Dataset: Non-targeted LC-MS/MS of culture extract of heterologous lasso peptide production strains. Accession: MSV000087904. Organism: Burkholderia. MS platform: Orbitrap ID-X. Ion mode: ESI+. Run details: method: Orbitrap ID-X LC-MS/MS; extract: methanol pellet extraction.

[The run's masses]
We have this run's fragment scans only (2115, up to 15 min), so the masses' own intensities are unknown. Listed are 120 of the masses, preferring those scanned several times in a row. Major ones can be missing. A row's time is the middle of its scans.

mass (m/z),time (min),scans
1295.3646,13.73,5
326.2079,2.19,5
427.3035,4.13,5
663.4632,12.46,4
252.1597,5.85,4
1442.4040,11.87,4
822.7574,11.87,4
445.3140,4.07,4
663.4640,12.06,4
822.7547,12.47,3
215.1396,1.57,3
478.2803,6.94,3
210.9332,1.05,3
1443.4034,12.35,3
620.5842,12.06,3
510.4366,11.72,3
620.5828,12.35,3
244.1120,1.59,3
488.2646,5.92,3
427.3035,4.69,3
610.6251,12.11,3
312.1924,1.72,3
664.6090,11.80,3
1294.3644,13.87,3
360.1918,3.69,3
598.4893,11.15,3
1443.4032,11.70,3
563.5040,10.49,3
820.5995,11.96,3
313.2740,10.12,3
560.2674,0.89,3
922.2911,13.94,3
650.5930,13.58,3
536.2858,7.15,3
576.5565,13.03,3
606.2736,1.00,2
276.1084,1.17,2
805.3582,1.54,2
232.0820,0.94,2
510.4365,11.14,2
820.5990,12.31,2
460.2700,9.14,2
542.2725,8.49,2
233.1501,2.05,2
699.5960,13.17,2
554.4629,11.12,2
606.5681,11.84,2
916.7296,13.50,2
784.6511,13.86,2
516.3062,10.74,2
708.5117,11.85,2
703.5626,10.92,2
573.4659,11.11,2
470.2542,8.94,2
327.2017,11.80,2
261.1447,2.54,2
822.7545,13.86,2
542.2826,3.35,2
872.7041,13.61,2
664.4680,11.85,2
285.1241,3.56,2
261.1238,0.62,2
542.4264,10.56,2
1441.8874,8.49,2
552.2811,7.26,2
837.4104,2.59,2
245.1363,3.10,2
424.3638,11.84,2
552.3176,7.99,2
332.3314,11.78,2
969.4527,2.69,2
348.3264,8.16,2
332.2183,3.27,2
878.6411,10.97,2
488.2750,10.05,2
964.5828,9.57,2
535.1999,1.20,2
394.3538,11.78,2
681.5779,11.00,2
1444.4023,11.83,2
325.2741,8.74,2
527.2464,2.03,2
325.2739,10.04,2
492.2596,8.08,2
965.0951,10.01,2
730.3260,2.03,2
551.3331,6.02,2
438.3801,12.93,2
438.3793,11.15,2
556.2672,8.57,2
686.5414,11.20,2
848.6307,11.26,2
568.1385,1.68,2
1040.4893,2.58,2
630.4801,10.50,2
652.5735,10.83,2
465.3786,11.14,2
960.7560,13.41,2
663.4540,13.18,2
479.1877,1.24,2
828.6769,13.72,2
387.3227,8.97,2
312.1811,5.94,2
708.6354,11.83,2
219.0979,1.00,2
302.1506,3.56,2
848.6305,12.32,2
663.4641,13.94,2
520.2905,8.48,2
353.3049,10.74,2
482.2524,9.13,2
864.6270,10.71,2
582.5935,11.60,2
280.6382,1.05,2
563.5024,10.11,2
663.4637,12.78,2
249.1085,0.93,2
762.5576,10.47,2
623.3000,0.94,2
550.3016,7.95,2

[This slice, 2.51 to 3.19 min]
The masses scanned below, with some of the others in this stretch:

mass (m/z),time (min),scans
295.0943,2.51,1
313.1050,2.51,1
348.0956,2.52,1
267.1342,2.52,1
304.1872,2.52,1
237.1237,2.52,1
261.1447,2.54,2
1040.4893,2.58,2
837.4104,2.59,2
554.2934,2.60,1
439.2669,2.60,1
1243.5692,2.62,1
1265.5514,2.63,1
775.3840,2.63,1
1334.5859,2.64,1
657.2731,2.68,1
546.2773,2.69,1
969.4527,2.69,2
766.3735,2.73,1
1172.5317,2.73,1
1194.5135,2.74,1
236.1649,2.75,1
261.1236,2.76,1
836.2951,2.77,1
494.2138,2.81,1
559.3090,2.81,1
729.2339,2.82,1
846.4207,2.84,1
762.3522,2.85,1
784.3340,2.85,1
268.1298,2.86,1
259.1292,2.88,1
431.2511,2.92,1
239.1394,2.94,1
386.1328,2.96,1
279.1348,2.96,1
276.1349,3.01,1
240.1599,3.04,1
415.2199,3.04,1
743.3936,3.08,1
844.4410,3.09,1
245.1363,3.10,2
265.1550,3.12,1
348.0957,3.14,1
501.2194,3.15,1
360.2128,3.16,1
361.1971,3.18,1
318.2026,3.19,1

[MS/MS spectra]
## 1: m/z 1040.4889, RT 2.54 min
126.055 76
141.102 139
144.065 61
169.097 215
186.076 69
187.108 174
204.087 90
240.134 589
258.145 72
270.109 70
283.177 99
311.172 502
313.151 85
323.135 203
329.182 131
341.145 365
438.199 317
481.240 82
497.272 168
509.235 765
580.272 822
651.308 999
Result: Small ions: 169.097 C8H13N2O2+, 144.065 C6H10NO3+, 141.102 C7H13N2O+, 126.055 C6H8NO2+.

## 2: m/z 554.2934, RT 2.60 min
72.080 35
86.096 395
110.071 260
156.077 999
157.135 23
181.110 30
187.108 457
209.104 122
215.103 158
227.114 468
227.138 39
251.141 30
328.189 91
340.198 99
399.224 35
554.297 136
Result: Likely formula C24H39N7O8 ([M+H]+, ion C24H40N7O8+). (p = 0.99).
Peak assignments:
  m/z 554.297 C24H40N7O8+ (precursor)
  m/z 340.198 C15H26N5O4+
  m/z 328.189 C16H22N7O+
  m/z 227.114 C9H15N4O3+
  m/z 209.104 C9H13N4O2+
  m/z 187.108 C8H15N2O3+
  m/z 156.077 C6H10N3O2+
  m/z 110.071 C5H8N3+
  m/z 86.096 C5H12N+

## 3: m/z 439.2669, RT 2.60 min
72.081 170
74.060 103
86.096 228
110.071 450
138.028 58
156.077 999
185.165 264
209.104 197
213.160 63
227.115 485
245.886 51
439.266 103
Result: Likely formula C20H34N6O5 ([M+H]+, ion C20H35N6O5+). (p = 0.99).
Peak assignments:
  m/z 439.266 C20H35N6O5+ (precursor)
  m/z 227.115 C11H17NO4+•
  m/z 213.160 C11H21N2O2+
  m/z 209.104 C9H13N4O2+
  m/z 185.165 C10H21N2O+
  m/z 156.077 C6H10N3O2+
  m/z 110.071 C5H8N3+
  m/z 86.096 C5H12N+
  m/z 74.060 C3H8NO+
  m/z 72.081 C4H10N+

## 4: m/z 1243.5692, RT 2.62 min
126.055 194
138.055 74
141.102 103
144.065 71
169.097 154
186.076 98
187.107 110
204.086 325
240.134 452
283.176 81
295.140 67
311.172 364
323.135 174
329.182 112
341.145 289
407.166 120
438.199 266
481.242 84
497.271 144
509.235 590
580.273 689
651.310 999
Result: Small ions: 169.097 C8H13N2O2+, 144.065 C6H10NO3+, 141.102 C7H13N2O+, 138.055 C7H8NO2+, 126.055 C6H8NO2+.

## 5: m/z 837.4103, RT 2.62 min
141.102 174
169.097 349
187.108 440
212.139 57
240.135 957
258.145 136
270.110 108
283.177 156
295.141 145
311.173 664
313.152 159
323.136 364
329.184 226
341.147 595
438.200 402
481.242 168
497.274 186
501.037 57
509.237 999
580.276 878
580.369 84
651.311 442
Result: Small ions: 169.097 C8H13N2O2+, 141.102 C7H13N2O+.

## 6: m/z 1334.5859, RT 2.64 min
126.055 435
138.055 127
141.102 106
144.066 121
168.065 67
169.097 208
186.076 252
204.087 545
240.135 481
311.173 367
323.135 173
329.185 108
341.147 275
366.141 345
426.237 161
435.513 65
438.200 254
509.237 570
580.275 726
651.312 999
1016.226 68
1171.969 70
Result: Small ions: 169.097 C8H13N2O2+, 168.065 C8H10NO3+, 144.066 C6H10NO3+, 141.102 C7H13N2O+, 138.055 C7H8NO2+, 126.055 C6H8NO2+.

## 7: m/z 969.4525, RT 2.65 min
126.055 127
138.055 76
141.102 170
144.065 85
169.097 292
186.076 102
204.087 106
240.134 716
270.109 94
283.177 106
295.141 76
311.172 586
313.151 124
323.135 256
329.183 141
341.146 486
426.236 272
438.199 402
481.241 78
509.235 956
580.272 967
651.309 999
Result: Small ions: 169.097 C8H13N2O2+, 144.065 C6H10NO3+, 141.102 C7H13N2O+, 138.055 C7H8NO2+, 126.055 C6H8NO2+.

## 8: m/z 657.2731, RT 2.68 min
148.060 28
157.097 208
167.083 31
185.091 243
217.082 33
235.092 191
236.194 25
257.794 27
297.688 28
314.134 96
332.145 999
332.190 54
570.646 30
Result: Likely formula C27H40N6O13 ([M+H]+, ion C27H41N6O13+). (p = 0.93). Class: Peptidomimetics.
Peak assignments:
  m/z 332.145 C13H22N3O7+
  m/z 314.134 C13H20N3O6+
  m/z 235.092 C8H15N2O6+
  m/z 185.091 C8H13N2O3+
  m/z 157.097 C7H13N2O2+
Chance of each structure for C27H40N6O13 [M+H]+:
  0.22 CC(C)C(NC(=O)C(CC(=O)O)NC(=O)C1CCC(=O)N1)C(=O)N1CCCC1C(=O)NC(CO)C(=O)NC(CCC(=O)O)C(=O)O (in silico)
  0.78 none of these

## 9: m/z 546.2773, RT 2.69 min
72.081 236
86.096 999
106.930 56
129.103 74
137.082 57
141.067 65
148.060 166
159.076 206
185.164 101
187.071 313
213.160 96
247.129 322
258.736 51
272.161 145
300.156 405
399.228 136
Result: Likely formula C23H39N5O10 ([M+H]+, ion C23H40N5O10+). (p = 0.96).
Peak assignments:
  m/z 272.161 C12H22N3O4+
  m/z 247.129 C10H19N2O5+
  m/z 213.160 C11H21N2O2+
  m/z 187.071 C7H11N2O4+
  m/z 185.164 C10H21N2O+
  m/z 159.076 C6H11N2O3+
  m/z 148.060 C5H10NO4+
  m/z 137.082 C6H9N4+
  m/z 129.103 C6H13N2O+
  m/z 86.096 C5H12N+
  m/z 72.081 C4H10N+
Chance of each structure for C23H39N5O10 [M+H]+:
  0.13 CCC(C)C(NC(=O)C(CCC(=O)O)NC(=O)CN)C(=O)NC(C(=O)NC(CCC(=O)O)C(=O)O)C(C)C (in silico)
  0.87 none of these

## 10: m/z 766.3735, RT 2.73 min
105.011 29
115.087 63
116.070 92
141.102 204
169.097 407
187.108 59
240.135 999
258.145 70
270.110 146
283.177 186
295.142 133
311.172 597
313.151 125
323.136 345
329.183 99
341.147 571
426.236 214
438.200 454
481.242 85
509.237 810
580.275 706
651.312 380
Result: Small ions: 169.097 C8H13N2O2+, 141.102 C7H13N2O+, 116.070 C5H10NO2+, 115.087 C5H11N2O+.

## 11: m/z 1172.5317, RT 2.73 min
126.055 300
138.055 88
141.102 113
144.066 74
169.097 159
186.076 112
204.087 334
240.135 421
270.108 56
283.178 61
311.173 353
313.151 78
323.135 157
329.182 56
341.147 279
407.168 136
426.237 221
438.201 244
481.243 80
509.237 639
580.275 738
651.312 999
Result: Small ions: 169.097 C8H13N2O2+, 144.066 C6H10NO3+, 141.102 C7H13N2O+, 138.055 C7H8NO2+, 126.055 C6H8NO2+.

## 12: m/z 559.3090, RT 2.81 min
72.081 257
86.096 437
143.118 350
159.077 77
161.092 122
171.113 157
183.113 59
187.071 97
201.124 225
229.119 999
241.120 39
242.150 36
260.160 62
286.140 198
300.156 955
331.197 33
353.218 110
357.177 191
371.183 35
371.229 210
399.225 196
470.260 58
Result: Ion formula probably C24H43N6O9+. (p = 0.81).
Peak assignments:
  m/z 470.260 C21H36N5O7+ (loss of C3H7NO2)
  m/z 371.229 C17H31N4O5+ (loss of C7H12N2O4)
  m/z 357.177 C15H25N4O6+
  m/z 353.218 C17H29N4O4+
  m/z 300.156 C13H22N3O5+
  m/z 286.140 C12H20N3O5+
  m/z 260.160 C11H22N3O4+
  m/z 201.124 C9H17N2O3+
  m/z 187.071 C7H11N2O4+
  m/z 183.113 C9H15N2O2+
  m/z 171.113 C8H15N2O2+
  m/z 161.092 C6H13N2O3+
  m/z 159.077 C6H11N2O3+
  m/z 143.118 C7H15N2O+
  m/z 86.096 C5H12N+
  m/z 72.081 C4H10N+

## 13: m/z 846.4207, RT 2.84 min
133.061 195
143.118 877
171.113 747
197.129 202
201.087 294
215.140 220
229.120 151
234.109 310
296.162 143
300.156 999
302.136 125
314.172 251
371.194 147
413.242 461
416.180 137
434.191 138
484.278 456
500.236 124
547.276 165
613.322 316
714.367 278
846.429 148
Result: Small ions: 171.113 C8H15N2O2+, 143.118 C7H15N2O+.

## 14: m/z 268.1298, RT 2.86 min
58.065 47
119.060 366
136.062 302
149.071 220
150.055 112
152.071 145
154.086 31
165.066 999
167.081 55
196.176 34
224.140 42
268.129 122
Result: Ion formula probably C12H18N3O4+. (p = 0.63).
Peak assignments:
  m/z 268.129 C12H18N3O4+ (precursor)
  m/z 167.081 C8H11N2O2+ (loss of C4H7NO2)
  m/z 165.066 C8H9N2O2+ (loss of C4H9NO2)
  m/z 152.071 C8H10NO2+ (loss of C4H8N2O2)
  m/z 150.055 C8H8NO2+ (loss of C4H10N2O2)
  m/z 149.071 C8H9N2O+ (loss of C4H9NO3)
  m/z 119.060 C7H7N2+ (loss of C5H11NO4)
  m/z 58.065 C3H8N+

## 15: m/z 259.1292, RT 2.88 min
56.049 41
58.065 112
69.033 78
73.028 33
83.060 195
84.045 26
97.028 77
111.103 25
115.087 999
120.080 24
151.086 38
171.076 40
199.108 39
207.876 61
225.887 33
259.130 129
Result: Ion formula C11H19N2O5+; adduct and structure open. (p = 0.91).
Peak assignments:
  m/z 259.130 C11H19N2O5+ (precursor)
  m/z 115.087 C5H11N2O+ (loss of C6H8O4)
  m/z 97.028 C5H5O2+ (loss of C6H14N2O3)
  m/z 83.060 C4H7N2+ (loss of C7H12O5)
  m/z 69.033 C4H5O+ (loss of C7H14N2O4)
  m/z 58.065 C3H8N+
  m/z 56.049 C3H6N+

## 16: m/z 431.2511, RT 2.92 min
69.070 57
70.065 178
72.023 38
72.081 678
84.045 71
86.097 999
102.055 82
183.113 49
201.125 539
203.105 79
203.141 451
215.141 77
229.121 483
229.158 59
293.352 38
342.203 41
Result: Likely formula C19H34N4O7 ([M+H]+, ion C19H35N4O7+). (p = 0.98).
Peak assignments:
  m/z 342.203 C16H28N3O5+ (loss of C3H7NO2)
  m/z 229.121 C13H15N3O+•
  m/z 203.141 C12H17N3+•
  m/z 201.125 C12H15N3+•
  m/z 183.113 C9H15N2O2+
  m/z 102.055 C4H8NO2+
  m/z 86.097 C5H12N+
  m/z 84.045 C4H6NO+
  m/z 72.081 C4H10N+
  m/z 70.065 C4H8N+
  m/z 69.070 C5H9+

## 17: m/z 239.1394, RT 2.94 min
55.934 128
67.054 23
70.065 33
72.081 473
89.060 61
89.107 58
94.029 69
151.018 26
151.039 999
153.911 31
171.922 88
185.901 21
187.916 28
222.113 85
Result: Likely formula C12H18N2O3 ([M+H]+, ion C12H19N2O3+). (p = 0.96).
Peak assignments:
  m/z 151.039 C8H7O3+ (loss of C4H12N2)
  m/z 94.029 C5H4NO+ (loss of C7H15NO2)
  m/z 89.107 C4H13N2+ (loss of C8H6O3)
  m/z 72.081 C4H10N+ (loss of C8H9NO3)
Chance of each structure for C12H18N2O3 [M+H]+:
  0.21 COc1cc(C(=O)NCCCCN)ccc1O (in silico)
  0.79 none of these

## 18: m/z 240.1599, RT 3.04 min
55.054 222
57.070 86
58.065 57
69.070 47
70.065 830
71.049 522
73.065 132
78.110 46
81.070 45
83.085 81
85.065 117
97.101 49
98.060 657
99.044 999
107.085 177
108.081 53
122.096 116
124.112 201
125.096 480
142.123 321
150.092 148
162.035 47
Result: Ion formula C13H22NO3+; adduct and structure open. (p = 0.99).
Peak assignments:
  m/z 150.092 C9H12NO+ (loss of C4H10O2)
  m/z 142.123 C8H16NO+ (loss of C5H6O2)
  m/z 125.096 C8H13O+ (loss of C5H9NO2)
  m/z 124.112 C8H14N+ (loss of C5H8O3)
  m/z 122.096 C8H12N+ (loss of C5H10O3)
  m/z 108.081 C7H10N+ (loss of C6H12O3)
  m/z 107.085 C8H11+ (loss of C5H11NO3)
  m/z 99.044 C5H7O2+ (loss of C8H15NO)
  m/z 98.060 C5H8NO+ (loss of C8H14O2)
  m/z 97.101 C7H13+ (loss of C6H9NO3)
  m/z 85.065 C5H9O+ (loss of C8H13NO2)
  m/z 83.085 C6H11+ (loss of C7H11NO3)
  m/z 81.070 C6H9+ (loss of C7H13NO3)
  m/z 73.065 C4H9O+ (loss of C9H13NO2)
  m/z 71.049 C4H7O+ (loss of C9H15NO2)
  m/z 70.065 C4H8N+ (loss of C9H14O3)
  m/z 69.070 C5H9+ (loss of C8H13NO3)
  m/z 58.065 C3H8N+ (loss of C10H14O3)
  m/z 57.070 C4H9+ (loss of C9H13NO3)
  m/z 55.054 C4H7+ (loss of C9H15NO3)

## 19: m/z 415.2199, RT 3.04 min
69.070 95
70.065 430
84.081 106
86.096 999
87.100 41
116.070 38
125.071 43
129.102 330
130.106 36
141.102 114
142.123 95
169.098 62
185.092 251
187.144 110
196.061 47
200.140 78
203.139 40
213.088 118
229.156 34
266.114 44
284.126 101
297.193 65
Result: Small ions: 169.098 C8H13N2O2+, 142.123 C8H16NO+, 141.102 C7H13N2O+, 129.102 C6H13N2O+, 86.096 C5H12N+, 84.081 C5H10N+, 70.065 C4H8N+, 69.070 C5H9+. Often a marker: 86.096 (leucine or isoleucine immonium), 70.065 (proline immonium); isomers are possible.

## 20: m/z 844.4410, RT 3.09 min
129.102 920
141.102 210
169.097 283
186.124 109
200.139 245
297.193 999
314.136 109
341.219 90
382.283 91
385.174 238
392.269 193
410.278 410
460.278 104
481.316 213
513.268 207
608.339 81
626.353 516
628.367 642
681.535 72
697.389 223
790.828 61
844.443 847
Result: Small ions: 169.097 C8H13N2O2+, 141.102 C7H13N2O+, 129.102 C6H13N2O+.

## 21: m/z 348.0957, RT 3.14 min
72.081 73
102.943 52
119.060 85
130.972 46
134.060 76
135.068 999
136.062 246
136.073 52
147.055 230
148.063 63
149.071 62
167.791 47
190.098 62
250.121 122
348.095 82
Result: Small ions: 136.062 C5H6N5+, 119.060 C7H7N2+, 72.081 C4H10N+. Often a marker: 136.062 (protonated adenine); isomers are possible. Ranked ion formulas (unconfirmed): C15H18N5OS2+ 0.37; C12H19N3O7P+ 0.37.

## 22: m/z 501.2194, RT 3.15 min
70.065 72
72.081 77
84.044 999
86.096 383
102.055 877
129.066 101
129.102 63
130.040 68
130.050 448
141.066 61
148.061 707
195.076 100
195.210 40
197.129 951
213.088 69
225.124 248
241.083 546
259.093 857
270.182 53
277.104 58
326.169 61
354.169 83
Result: Likely formula C21H32N4O10 ([M+H]+, ion C21H33N4O10+). (p = 0.88).
Peak assignments:
  m/z 277.104 C10H17N2O7+
  m/z 213.088 C9H13N2O4+
  m/z 197.129 C10H17N2O2+
  m/z 195.076 C9H11N2O3+
  m/z 148.061 C5H10NO4+
  m/z 141.066 C6H9N2O2+
  m/z 130.050 C5H8NO3+
  m/z 130.040 C7H4N3+
  m/z 129.102 C6H13N2O+
  m/z 129.066 C5H9N2O2+
  m/z 102.055 C4H8NO2+
  m/z 86.096 C5H12N+
  m/z 84.044 C4H6NO+
  m/z 72.081 C4H10N+
  m/z 70.065 C4H8N+
Chance of each structure for C21H32N4O10 [M+H]+:
  0.13 CC(C)CC(NC(=O)C1CCC(=O)N1)C(=O)NC(CCC(=O)O)C(=O)NC(CCC(=O)O)C(=O)O (in silico)
  0.05 CCC(C)C(NC(=O)C1CCC(=O)N1)C(=O)NC(CCC(=O)O)C(=O)NC(CCC(=O)O)C(=O)O (in silico)
  0.82 none of these

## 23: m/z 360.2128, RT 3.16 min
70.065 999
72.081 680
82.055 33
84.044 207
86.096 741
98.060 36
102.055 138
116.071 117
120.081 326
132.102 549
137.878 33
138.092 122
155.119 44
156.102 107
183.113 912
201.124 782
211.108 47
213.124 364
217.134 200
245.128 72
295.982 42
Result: [M+H]+ of C16H29N3O6; a weak lead is Glu-Val-Ile, CCC(C)C(NC(=O)C(NC(=O)C(N)CCC(=O)O)C(C)C)C(=O)O or something close to it. (p = 0.52).
Peak assignments:
  m/z 245.128 C14H17N2O2+
  m/z 217.134 C13H17N2O+
  m/z 213.124 C10H17N2O3+ (loss of C6H13NO3)
  m/z 211.108 C10H15N2O3+ (loss of C6H15NO3)
  m/z 201.124 C9H17N2O3+ (loss of C7H13NO3)
  m/z 183.113 C9H15N2O2+ (loss of C7H15NO4)
  m/z 156.102 C8H14NO2+
  m/z 155.119 C8H15N2O+
  m/z 138.092 C8H12NO+
  m/z 132.102 C6H14NO2+
  m/z 120.081 C8H10N+
  m/z 116.071 C5H10NO2+
  m/z 102.055 C4H8NO2+
  m/z 86.096 C5H12N+
  m/z 84.044 C4H6NO+
  m/z 72.081 C4H10N+
  m/z 70.065 C4H8N+
Chance of each structure for C16H29N3O6 [M+H]+:
  0.25 Glu-Val-Ile, CCC(C)C(NC(=O)C(NC(=O)C(N)CCC(=O)O)C(C)C)C(=O)O
  0.13 Glu-Val-Leu, CC(C)CC(NC(=O)C(NC(=O)C(N)CCC(=O)O)C(C)C)C(=O)O
  0.62 none of these

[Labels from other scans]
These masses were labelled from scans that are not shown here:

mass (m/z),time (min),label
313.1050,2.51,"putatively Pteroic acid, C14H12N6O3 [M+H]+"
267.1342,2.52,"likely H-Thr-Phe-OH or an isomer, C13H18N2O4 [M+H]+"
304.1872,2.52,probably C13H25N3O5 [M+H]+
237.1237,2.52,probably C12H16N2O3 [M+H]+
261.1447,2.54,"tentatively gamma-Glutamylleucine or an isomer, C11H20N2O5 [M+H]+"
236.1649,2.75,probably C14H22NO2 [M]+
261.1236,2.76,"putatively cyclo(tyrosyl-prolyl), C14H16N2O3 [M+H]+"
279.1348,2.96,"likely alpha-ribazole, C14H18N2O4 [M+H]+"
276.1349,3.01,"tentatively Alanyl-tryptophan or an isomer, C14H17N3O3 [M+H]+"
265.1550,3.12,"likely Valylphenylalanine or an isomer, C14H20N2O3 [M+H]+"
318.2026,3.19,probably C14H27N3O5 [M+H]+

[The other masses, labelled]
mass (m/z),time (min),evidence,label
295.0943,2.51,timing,probably [M+H-H2O]+ of the molecule that gives 313.1050 (putatively Pteroic acid)
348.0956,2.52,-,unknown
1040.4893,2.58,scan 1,unknown
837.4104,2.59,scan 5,unknown
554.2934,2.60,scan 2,probably C24H39N7O8 [M+H]+
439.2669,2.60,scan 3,probably C20H34N6O5 [M+H]+
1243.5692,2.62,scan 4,unknown
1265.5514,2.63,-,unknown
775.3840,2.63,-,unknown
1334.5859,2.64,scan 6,unknown
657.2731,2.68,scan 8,probably C27H40N6O13 [M+H]+
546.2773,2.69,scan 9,probably C23H39N5O10 [M+H]+
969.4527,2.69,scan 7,unknown
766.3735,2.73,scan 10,unknown
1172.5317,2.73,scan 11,unknown
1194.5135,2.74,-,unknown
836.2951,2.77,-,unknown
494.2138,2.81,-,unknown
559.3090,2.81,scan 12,tentatively C24H43N6O9+
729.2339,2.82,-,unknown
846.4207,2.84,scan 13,unknown
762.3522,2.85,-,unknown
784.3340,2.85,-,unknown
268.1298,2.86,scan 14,tentatively C12H18N3O4+
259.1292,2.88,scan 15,C11H19N2O5+
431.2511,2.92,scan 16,probably C19H34N4O7 [M+H]+
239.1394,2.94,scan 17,probably C12H18N2O3 [M+H]+
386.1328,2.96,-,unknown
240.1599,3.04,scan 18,C13H22NO3+
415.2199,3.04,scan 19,unknown
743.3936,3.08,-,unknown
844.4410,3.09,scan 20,unknown
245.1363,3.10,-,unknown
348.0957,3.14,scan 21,unknown
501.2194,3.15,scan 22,probably C21H32N4O10 [M+H]+
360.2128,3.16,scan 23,"tentatively Glu-Val-Ile or an isomer, C16H29N3O6 [M+H]+"
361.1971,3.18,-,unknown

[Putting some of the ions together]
- At 2.51 min, 2 masses probably come from one molecule, putatively Pteroic acid (C14H12N6O3): 313.1050 [M+H]+ and 295.0943 [M+H-H2O]+.